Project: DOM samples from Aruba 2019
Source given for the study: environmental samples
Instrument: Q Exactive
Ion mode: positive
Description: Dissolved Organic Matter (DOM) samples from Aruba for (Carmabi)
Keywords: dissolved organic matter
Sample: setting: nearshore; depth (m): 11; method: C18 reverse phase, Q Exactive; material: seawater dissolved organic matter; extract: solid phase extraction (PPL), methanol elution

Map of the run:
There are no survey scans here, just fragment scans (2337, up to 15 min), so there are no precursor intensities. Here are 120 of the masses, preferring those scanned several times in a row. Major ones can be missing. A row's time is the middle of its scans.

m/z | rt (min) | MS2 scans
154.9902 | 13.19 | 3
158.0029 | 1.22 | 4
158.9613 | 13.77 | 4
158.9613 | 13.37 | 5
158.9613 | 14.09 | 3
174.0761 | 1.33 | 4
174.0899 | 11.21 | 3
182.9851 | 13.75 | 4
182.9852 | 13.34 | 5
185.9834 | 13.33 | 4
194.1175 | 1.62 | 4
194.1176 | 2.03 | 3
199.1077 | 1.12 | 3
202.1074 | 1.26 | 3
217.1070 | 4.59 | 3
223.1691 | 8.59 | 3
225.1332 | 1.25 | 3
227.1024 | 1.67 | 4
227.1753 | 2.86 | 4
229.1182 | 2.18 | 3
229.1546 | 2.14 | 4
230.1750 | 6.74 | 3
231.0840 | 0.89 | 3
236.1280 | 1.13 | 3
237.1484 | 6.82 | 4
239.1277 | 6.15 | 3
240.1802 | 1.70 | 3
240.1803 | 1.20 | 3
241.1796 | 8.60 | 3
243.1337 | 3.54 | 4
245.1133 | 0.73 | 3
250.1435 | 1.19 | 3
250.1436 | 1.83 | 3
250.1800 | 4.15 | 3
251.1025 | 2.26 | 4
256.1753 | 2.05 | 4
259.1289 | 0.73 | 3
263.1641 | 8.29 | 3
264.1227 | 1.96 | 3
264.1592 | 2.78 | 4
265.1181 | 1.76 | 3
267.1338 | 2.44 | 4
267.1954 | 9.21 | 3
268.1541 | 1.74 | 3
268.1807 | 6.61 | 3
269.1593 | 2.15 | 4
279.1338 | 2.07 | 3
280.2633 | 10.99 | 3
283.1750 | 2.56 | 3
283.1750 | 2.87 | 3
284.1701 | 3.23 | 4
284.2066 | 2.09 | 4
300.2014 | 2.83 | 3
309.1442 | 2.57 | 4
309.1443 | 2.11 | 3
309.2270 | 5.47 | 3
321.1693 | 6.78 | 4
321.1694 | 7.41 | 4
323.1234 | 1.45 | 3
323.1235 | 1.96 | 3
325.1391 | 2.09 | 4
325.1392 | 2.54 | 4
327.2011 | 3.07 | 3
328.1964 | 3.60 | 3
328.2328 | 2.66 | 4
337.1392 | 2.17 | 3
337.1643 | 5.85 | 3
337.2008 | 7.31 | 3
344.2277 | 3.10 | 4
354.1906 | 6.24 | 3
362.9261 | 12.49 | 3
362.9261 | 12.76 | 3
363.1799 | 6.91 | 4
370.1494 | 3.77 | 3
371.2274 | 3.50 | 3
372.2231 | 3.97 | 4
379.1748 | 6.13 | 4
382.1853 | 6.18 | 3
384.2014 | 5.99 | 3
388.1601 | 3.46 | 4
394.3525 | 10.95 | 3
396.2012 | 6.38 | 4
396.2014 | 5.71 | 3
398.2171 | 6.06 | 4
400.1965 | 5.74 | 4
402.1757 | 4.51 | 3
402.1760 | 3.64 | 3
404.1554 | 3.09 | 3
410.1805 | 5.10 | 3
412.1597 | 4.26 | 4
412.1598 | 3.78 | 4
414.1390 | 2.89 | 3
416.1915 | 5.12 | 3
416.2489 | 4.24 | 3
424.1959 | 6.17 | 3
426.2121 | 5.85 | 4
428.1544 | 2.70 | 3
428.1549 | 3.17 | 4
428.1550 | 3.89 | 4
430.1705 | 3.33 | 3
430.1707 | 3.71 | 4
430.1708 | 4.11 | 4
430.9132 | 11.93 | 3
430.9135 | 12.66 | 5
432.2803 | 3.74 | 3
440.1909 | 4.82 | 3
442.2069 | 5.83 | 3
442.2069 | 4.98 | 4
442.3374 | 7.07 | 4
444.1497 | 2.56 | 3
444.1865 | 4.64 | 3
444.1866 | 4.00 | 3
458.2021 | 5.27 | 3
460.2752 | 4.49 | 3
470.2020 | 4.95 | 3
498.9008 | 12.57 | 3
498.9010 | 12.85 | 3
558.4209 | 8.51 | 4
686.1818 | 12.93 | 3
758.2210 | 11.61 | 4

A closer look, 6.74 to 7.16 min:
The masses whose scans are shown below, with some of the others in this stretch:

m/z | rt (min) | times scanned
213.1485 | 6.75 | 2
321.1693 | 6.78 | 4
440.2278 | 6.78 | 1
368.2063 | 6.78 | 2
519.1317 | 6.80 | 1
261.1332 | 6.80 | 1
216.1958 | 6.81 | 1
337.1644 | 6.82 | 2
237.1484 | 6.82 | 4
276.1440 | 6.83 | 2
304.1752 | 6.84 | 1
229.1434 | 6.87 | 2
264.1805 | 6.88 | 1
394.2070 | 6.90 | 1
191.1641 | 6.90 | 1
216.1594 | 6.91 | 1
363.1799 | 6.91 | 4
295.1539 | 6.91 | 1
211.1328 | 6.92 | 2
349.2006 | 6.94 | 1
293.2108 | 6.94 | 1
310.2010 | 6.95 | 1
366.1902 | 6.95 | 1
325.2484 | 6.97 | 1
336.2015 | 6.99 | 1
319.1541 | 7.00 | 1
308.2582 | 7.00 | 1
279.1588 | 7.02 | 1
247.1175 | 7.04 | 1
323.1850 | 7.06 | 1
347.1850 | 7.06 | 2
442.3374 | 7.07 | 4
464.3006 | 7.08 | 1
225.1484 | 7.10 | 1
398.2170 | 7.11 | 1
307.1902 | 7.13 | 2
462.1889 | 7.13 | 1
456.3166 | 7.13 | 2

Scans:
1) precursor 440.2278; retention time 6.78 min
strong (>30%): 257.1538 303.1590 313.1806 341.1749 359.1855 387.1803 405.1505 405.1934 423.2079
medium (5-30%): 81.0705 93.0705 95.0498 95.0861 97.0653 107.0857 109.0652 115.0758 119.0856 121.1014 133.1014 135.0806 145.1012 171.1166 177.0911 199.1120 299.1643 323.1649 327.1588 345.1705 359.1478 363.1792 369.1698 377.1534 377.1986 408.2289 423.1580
C22H34NO8+; most likely C22H30O8 as [M+NH4]+. No structure assigned. Estimated probability 0.95.

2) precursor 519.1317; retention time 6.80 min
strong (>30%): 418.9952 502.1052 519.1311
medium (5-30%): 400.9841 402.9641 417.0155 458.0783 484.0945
Mass differences fit NH3 to 502.1052, H2O + NH3 to 484.0945. No formula scored well. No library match.

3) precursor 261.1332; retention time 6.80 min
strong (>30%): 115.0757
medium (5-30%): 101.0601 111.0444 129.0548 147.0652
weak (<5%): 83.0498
Fragment formulas: 115.0757 C6H11O2+, 111.0444 C6H7O2+, 101.0601 C5H9O2+. C12H21O6+; most likely C12H20O6 as [M+H]+. No structure assigned. Estimated probability 0.95.
Ranked candidates for C12H20O6 [M+H]+: 6-(5-carboxypentoxy)-6-oxohexanoic acid, O=C(O)CCCCCOC(=O)CCCCC(=O)O 16% | other 84%

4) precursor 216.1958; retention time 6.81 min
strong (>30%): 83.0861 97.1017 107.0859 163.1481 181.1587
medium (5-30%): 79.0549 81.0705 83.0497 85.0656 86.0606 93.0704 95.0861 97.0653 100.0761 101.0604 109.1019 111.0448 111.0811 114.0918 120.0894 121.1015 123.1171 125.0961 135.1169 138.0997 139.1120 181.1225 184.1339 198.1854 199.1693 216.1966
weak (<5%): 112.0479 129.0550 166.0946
Mass differences fit H2O to 198.1854, H2O + NH3 to 181.1587. C12H26NO2+; most likely C12H25NO2 as [M+H]+. No structure assigned. Estimated probability 0.89.
Ranked candidates for C12H25NO2 [M+H]+: 12-hydroxydodecanamide, NC(=O)CCCCCCCCCCCO 16% | 12-Aminododecanoic acid, NCCCCCCCCCCCC(=O)O 4% | other 80%

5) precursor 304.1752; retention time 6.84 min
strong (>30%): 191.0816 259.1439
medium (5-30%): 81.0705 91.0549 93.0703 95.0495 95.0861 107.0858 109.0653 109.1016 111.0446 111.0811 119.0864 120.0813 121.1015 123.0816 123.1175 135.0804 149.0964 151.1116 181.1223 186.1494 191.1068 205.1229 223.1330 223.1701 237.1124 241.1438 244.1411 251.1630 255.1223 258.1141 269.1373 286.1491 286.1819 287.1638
Mass differences fit H2O + NH3 to 269.1373. Ion formula probably C14H26NO6+. A better scan would help confirm this. Estimated probability 0.86.

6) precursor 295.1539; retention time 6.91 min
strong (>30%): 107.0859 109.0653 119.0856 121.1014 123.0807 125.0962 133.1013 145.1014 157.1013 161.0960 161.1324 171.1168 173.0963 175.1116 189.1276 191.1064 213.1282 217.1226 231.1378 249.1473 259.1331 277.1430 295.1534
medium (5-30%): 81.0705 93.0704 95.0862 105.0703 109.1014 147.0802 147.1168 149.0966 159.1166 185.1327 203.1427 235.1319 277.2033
Assigned product ions: 277.1430 C16H21O4+, 259.1331 C16H19O3+, 231.1378 C15H19O2+, 191.1064 C12H15O2+, 175.1116 C12H15O+, 121.1014 C9H13+. Level 3: related to the [M+H-2H2O]+ ion of Dihydroartemisinin, CC1CCC2C(C)C(O)OC3OC4(C)CCC1C32OO4, with +CH2O2 (+46.0055 Da). 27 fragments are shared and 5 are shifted. That gives C16H23O5+. The link is tentative.

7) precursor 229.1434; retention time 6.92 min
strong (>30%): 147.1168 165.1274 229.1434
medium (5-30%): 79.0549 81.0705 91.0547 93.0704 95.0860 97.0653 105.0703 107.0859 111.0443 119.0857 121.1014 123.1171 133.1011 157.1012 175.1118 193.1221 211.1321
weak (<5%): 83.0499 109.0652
Fragments: 175.1118 C12H15O+, 165.1274 C11H17O+, 147.1168 C11H15+, 123.1171 C9H15+, 105.0703 C8H9+, 81.0705 C6H9+. Tentative: FA 12:2;O2 (C12H20O4, [M+H]+). Only the carbons, unsaturation and extra oxygens of the chain are known. (fatty acid)

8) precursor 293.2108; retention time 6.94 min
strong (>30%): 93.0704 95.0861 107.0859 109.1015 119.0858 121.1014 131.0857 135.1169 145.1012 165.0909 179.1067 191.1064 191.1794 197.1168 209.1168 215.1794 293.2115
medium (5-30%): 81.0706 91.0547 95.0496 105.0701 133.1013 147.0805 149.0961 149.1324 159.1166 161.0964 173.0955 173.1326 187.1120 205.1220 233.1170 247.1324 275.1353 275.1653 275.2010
Assigned ions: 191.1794 C14H23+, 135.1169 C10H15+, 121.1014 C9H13+, 109.1015 C8H13+, 107.0859 C8H11+, 95.0861 C7H11+. The ion is C18H29O3+. Estimated probability 0.99.

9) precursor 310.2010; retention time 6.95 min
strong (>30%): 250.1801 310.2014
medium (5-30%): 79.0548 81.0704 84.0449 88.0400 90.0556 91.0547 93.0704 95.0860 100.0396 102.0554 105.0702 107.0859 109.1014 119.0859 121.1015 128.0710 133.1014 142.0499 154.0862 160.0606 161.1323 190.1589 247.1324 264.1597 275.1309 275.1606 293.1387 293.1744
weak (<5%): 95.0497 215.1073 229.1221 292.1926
The ion is C17H28NO4+. Estimated probability 1.00.

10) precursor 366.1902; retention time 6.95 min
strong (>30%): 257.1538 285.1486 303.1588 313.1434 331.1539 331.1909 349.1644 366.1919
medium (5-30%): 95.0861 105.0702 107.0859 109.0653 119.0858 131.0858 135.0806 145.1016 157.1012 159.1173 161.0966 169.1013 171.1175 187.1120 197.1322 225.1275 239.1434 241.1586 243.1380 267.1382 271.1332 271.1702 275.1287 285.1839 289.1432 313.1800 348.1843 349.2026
Assigned product ions: 349.1644 C19H25O6+, 331.1539 C19H23O5+, 303.1588 C18H23O4+. C19H28NO6+; most likely C19H24O6 as [M+NH4]+. No structure assigned. Estimated probability 0.97.

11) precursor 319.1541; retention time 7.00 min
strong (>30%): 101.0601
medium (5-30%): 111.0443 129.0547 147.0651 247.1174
Assigned ions: 147.0651 C6H11O4+, 129.0547 C6H9O3+, 111.0443 C6H7O2+, 101.0601 C5H9O2+. Ion formula probably C18H23O5+. Estimated probability 0.73.

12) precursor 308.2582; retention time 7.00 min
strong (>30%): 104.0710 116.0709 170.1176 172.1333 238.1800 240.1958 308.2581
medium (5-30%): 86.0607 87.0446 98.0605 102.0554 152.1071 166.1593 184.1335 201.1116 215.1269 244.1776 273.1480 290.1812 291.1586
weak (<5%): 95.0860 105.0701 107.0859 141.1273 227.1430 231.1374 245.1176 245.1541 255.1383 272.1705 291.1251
The ion is C19H34NO2+. Estimated probability 1.00.

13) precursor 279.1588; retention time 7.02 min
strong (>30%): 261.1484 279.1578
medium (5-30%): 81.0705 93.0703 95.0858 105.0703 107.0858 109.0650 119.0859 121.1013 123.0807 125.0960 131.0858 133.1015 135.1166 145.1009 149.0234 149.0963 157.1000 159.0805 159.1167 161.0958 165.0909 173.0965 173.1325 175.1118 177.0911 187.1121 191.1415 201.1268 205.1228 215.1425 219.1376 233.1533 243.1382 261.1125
Fragments: 261.1484 C16H21O3+, 233.1533 C15H21O2+, 219.1376 C14H19O2+. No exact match. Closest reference: Damsin, C=C1C(=O)OC2C1CCC(C)C1CCC(=O)C12C ([M+H]+ 249.1485), shifted by +30.0106 (+CH2O). 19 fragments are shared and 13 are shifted. That gives C16H22O4 ([M+H]+). The link is tentative.

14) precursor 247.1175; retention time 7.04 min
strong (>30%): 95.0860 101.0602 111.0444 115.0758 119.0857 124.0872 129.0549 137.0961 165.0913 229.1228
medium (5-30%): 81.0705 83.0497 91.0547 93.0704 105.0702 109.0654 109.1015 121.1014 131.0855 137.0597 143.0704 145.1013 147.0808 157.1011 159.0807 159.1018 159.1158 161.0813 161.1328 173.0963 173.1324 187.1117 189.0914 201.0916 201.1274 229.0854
Mass differences fit C5H8O4 to 115.0758, C6H10O4 to 101.0602. Ion formula probably C11H19O6+. Estimated probability 0.63.

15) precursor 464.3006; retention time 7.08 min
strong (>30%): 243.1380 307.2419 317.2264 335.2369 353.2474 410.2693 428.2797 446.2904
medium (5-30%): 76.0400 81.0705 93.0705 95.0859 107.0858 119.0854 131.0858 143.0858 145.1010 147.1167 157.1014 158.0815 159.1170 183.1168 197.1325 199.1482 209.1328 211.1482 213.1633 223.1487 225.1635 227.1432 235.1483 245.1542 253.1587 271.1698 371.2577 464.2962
Level 3: related to the [M+H]+ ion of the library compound, CC(CCC(=O)OCCN)C1CCC2C3C(O)CC4CC(O)CCC4(C)C3CC(=O)C12C, with +O -H2 (+13.9793 Da). (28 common, 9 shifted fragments) Ion C26H42NO6+, neutral C26H41NO6. Suggests CH2 oxidized to a carbonyl. Treat the relationship as a lead only.

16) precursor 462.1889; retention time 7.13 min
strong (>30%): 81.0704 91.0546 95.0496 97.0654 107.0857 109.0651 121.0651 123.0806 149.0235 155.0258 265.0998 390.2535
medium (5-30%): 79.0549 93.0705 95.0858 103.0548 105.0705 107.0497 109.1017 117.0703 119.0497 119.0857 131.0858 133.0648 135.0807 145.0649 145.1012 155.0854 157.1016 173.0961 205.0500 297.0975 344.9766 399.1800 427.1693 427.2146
Fragments with one fitting formula: 123.0806 C8H11O+, 109.0651 C7H9O+, 95.0496 C6H7O+, 91.0546 C7H7+, 81.0704 C6H9+. Commonly read as 91.0546 (benzyl or tropylium), though other structures fit. No formula scored well. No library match.

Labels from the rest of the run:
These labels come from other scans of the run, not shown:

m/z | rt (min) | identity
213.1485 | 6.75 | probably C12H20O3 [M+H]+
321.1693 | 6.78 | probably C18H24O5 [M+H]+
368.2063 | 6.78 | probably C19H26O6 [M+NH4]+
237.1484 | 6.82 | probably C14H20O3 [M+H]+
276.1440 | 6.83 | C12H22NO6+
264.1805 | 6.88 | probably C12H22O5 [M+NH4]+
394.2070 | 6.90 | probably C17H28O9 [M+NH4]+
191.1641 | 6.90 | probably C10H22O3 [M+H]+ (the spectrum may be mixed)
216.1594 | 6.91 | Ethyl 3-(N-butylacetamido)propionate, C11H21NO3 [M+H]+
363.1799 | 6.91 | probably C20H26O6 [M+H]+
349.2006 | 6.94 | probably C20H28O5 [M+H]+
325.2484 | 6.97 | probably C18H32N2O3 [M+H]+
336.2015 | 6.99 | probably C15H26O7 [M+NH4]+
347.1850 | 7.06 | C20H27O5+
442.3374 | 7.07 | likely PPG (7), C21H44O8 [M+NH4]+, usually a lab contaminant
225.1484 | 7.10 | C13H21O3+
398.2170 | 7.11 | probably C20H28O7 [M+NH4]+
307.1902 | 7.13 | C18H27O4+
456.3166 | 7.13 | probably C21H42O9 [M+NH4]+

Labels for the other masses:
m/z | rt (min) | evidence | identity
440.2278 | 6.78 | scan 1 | probably C22H30O8 [M+NH4]+
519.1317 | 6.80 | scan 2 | unknown
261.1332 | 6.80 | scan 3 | probably C12H20O6 [M+H]+
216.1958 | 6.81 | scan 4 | probably C12H25NO2 [M+H]+
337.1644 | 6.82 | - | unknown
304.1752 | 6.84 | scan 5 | tentatively C14H26NO6+
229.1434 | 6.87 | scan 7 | tentatively FA 12:2;O2 or an isomer, C12H20O4 [M+H]+
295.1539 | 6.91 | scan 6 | C16H23O5+
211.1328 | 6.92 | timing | probably [M+H-H2O]+ of the molecule that gives 229.1434 (tentatively FA 12:2;O2 or an isomer)
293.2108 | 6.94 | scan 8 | C18H29O3+
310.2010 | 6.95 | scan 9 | C17H28NO4+
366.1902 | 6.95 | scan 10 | probably C19H24O6 [M+NH4]+
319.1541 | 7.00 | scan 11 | tentatively C18H23O5+
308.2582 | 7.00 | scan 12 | C19H34NO2+
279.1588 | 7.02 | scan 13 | probably C16H22O4 [M+H]+
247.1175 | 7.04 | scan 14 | tentatively C11H19O6+
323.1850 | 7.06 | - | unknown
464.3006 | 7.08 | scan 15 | probably C26H41NO6 [M+H]+
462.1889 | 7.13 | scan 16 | unknown

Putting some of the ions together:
- At 6.87 min, 2 masses probably come from one molecule, tentatively FA 12:2;O2 or an isomer (C12H20O4): 229.1434 [M+H]+ and 211.1328 [M+H-H2O]+.